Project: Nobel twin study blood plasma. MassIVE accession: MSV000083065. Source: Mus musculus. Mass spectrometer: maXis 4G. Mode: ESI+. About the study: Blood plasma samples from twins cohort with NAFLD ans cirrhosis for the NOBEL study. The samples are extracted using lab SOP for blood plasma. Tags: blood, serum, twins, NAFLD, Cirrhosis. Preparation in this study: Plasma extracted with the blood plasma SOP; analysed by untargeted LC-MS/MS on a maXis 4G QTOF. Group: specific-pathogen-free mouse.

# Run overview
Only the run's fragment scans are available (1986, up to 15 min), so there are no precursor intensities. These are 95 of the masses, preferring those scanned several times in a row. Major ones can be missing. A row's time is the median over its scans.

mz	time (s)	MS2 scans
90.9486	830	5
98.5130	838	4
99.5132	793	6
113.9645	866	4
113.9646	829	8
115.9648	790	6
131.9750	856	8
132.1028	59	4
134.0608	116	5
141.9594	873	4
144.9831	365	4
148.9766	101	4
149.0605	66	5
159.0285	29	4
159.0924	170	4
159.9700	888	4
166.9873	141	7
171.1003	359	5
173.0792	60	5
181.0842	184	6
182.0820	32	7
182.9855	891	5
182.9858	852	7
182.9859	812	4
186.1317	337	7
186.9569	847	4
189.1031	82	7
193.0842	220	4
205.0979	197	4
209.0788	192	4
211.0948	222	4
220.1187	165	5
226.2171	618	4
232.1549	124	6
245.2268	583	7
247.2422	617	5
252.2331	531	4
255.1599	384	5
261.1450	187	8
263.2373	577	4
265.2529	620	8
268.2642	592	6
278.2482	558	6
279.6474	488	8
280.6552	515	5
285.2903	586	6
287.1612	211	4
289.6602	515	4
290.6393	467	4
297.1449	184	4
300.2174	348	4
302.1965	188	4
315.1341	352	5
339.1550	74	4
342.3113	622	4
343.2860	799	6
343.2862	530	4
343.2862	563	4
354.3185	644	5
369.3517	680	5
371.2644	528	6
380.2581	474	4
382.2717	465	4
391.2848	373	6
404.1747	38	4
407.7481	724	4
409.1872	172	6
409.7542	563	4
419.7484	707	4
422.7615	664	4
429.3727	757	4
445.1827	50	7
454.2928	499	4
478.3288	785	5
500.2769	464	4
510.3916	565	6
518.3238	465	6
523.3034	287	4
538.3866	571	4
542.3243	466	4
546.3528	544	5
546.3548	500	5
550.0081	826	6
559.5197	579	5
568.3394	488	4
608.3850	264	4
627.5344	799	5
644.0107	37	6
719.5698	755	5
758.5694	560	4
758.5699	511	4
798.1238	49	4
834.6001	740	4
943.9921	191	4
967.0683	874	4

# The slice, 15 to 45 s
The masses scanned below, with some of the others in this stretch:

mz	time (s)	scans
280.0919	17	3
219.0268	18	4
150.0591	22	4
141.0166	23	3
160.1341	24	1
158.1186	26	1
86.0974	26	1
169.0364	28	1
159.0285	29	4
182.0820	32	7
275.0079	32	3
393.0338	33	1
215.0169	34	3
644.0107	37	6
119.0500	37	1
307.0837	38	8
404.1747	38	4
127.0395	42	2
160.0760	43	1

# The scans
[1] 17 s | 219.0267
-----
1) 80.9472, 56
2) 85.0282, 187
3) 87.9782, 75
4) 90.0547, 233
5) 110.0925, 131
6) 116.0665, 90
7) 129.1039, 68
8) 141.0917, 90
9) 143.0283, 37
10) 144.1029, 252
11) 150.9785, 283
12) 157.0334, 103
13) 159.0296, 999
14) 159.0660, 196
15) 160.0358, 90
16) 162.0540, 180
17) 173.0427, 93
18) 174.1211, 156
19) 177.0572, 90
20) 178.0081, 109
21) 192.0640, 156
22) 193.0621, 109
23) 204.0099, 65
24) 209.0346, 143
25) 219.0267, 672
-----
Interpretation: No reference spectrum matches. No confident formula. By mass alone: 90.0547 C3H8NO2+, 85.0282 C4H5O2+.

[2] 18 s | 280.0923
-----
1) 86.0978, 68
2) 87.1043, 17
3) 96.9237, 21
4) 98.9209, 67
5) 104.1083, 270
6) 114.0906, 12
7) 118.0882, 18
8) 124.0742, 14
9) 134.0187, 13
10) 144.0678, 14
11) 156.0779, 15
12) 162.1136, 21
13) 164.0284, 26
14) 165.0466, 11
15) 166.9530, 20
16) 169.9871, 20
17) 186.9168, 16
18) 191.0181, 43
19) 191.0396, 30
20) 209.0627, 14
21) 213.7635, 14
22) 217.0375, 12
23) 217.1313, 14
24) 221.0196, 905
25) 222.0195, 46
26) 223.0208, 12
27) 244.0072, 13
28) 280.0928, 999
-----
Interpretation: [M+Na]+ of C8H20NO6P; best candidate, uncertain: Glycero-3-phosphocholine, C[N+](C)(C)CCOP(=O)([O-])OCC(O)CO. A better scan would help confirm this. (p = 0.54).
Candidates for C8H20NO6P [M+Na]+, with the chance of each:
  Glycero-3-phosphocholine, C[N+](C)(C)CCOP(=O)([O-])OCC(O)CO, p=0.54
  beta-glycerylphosphocholine, C[N+](C)(C)CCOP(=O)([O-])OC(CO)CO, p=0.04
  none of these, p=0.42
Peak formulas, by exact mass:
  86.0978 C5H12N+
  104.1083 C5H14NO+
  221.0196 C5H11NaO6P+ (loss of C3H9N)
  280.0928 C8H20NNaO6P+ (precursor)

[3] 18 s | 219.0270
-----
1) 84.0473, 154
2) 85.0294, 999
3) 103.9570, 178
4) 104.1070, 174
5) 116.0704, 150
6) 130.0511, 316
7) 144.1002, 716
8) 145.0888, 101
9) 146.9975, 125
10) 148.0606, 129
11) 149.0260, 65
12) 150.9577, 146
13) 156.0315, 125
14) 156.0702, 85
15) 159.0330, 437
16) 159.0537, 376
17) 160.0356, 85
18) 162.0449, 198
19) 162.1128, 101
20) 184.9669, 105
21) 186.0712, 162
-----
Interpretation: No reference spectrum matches. No confident formula. By mass alone: 85.0294 C4H5O2+.

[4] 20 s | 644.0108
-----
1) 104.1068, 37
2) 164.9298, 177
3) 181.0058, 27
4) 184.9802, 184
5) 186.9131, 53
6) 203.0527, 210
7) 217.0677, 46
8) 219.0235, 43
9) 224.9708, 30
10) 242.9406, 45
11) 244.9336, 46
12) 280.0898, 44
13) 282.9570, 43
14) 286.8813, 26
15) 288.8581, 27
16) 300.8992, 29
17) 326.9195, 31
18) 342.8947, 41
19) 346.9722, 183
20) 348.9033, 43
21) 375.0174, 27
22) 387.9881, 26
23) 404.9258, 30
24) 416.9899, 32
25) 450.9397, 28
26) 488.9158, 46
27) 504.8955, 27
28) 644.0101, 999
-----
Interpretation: Likely inorganic or metal-containing ion. (p = 0.65)

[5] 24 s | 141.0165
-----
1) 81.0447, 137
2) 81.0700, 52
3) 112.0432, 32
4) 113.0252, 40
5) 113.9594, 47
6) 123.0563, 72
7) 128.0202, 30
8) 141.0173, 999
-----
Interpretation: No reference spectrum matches. No confident formula.

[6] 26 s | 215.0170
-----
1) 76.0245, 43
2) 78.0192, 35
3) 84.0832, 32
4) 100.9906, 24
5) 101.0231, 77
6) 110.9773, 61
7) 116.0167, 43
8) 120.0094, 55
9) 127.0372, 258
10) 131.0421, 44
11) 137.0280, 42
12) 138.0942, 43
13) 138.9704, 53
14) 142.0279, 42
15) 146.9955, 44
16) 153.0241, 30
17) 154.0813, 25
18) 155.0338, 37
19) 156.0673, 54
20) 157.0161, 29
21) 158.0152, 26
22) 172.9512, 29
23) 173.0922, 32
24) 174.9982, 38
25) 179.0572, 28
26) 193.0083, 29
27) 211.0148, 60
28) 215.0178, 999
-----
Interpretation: Ion formula probably C6H8NaO7+. A better scan would help confirm this.

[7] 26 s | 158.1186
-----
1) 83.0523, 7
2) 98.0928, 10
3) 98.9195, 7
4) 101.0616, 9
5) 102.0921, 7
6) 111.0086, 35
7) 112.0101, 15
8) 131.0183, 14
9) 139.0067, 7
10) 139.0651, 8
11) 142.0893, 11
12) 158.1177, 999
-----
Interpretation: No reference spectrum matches. No confident formula. By mass alone: 102.0921 C5H12NO+.

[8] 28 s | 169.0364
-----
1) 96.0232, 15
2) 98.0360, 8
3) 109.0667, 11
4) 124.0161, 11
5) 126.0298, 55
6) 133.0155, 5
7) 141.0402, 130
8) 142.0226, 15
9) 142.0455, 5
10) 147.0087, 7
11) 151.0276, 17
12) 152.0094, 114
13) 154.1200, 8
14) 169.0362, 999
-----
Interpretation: [M+H]+ of Uric acid (C5H4N4O3); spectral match. O=c1[nH]c(=O)c2[nH]c(=O)[nH]c2[nH]1.
Peak formulas, by exact mass:
  98.0360 C3H4N3O+ (loss of C2HNO2)
  126.0298 C4H4N3O2+ (loss of HNCO)
  169.0362 C5H5N4O3+ (precursor)

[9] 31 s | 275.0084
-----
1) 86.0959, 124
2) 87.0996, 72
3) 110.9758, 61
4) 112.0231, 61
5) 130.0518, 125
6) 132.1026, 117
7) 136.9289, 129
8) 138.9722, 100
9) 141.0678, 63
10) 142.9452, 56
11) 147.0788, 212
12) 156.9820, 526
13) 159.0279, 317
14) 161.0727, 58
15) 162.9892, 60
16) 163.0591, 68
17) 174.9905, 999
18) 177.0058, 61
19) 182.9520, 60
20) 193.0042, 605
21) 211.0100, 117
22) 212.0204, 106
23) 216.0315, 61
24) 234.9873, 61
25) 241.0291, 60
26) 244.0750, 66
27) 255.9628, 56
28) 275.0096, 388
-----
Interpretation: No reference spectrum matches. Tentative formulas, best first: C7H7N4O6S+, score 0.22.

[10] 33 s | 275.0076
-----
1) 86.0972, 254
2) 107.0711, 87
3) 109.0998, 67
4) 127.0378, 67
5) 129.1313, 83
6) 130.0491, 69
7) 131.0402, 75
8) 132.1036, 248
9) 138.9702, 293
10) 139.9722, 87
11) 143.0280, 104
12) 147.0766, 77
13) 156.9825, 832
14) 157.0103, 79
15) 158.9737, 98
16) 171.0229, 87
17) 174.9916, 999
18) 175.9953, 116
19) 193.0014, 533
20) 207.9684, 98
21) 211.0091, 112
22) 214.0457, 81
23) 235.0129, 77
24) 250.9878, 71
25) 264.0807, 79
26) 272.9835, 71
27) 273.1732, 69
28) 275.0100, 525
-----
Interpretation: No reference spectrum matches. No confident formula. By mass alone: 107.0711 C4H11O3+.

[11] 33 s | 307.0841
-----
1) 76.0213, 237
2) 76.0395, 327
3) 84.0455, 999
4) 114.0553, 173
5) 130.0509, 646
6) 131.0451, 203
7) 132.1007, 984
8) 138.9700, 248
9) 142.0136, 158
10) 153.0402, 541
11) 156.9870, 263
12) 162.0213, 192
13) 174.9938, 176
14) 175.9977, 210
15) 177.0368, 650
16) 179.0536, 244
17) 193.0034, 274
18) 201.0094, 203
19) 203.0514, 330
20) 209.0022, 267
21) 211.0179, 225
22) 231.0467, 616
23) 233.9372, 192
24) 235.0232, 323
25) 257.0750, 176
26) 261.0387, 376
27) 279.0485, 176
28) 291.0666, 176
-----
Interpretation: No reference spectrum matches. No confident formula. By mass alone: 114.0553 C5H8NO2+, 84.0455 C4H6NO+, 76.0395 C2H6NO2+.

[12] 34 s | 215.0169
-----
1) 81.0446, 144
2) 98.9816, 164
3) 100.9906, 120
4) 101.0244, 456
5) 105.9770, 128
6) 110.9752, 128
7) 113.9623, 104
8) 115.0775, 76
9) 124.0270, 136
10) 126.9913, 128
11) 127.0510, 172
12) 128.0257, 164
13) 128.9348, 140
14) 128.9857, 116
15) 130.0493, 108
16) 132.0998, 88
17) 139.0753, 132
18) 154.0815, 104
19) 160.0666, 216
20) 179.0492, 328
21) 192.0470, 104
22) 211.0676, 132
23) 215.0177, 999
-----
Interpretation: Ion formula probably C6H8NaO7+. A better scan would help confirm this. Much of the strong signal is not assigned to this ion.

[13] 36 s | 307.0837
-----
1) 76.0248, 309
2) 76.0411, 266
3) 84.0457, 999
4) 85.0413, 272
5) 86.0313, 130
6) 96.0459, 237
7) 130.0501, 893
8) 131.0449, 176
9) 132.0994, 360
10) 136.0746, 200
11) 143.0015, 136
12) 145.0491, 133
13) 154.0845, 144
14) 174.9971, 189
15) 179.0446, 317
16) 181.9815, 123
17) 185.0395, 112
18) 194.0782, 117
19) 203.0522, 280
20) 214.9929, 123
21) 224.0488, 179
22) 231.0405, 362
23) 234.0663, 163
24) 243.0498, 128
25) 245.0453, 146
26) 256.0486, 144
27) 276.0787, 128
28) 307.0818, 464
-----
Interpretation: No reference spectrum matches. No confident formula.

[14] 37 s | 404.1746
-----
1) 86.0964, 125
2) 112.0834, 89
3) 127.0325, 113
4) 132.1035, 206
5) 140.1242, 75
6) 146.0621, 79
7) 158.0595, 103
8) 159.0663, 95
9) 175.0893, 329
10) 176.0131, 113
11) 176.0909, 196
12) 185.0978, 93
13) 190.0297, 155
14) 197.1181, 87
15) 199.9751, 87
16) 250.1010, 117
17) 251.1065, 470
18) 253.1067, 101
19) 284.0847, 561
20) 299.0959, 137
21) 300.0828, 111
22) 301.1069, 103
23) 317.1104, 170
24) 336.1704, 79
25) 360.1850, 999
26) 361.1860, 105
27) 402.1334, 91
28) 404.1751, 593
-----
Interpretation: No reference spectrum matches. No confident formula. By mass alone: 132.1035 C6H14NO2+, 86.0964 C5H12N+.

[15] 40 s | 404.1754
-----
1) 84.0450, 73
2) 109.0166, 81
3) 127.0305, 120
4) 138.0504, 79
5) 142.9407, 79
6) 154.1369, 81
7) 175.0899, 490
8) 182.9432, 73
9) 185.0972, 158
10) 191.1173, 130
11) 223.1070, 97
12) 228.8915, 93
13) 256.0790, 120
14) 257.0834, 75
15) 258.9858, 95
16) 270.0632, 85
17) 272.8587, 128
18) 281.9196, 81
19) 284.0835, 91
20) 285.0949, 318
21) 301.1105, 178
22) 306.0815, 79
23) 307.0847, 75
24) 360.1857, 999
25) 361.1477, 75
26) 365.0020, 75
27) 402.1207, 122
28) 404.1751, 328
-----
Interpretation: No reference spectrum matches. No confident formula. By mass alone: 84.0450 C4H6NO+.

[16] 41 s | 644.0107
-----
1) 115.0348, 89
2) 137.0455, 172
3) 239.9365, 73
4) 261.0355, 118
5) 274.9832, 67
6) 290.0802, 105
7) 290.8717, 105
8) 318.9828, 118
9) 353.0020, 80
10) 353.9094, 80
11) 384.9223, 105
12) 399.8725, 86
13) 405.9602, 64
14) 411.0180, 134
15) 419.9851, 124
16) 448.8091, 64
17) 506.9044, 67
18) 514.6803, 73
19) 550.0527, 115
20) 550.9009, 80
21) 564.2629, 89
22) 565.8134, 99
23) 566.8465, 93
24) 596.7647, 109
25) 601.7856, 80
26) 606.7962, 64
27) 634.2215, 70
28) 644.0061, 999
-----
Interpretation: Likely inorganic or metal-containing ion. (p = 0.65)

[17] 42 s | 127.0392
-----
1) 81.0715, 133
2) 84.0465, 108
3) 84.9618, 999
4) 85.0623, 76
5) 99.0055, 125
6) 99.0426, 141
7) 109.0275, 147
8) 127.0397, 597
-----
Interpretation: Ion formula probably C6H7O3+. Much of the strong signal is not assigned to this ion.

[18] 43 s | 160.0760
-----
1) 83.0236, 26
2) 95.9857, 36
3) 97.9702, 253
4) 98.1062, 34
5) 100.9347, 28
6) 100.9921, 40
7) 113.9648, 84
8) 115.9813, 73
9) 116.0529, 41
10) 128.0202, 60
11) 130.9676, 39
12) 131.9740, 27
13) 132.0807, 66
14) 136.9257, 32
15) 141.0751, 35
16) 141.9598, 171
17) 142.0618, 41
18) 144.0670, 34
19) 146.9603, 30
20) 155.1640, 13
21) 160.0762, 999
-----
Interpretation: Ion formula probably C10H10NO+. This spectrum alone may not be enough to confirm it.

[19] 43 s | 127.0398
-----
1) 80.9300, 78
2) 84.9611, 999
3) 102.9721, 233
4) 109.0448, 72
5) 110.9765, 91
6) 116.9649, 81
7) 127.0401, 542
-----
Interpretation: Ion formula probably C6H7O3+. A better scan would help confirm this. Much of the strong signal is not assigned to this ion.

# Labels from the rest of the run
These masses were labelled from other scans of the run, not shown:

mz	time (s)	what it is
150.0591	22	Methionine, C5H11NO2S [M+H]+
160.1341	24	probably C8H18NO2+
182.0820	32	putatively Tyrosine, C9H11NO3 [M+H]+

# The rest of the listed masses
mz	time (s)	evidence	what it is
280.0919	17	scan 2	tentatively Glycero-3-phosphocholine, C8H20NO6P [M+Na]+
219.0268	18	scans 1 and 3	not assigned
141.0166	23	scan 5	not assigned
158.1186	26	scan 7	not assigned
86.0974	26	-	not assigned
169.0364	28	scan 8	putatively Uric acid, C5H4N4O3 [M+H]+
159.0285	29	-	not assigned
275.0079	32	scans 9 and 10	not assigned
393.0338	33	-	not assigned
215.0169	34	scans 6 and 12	tentatively C6H8NaO7+
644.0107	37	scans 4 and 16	probably an inorganic or metal-containing ion
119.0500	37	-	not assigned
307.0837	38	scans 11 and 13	not assigned
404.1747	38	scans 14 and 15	not assigned
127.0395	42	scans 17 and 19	tentatively C6H7O3+ (the spectrum may be mixed)
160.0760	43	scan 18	tentatively C10H10NO+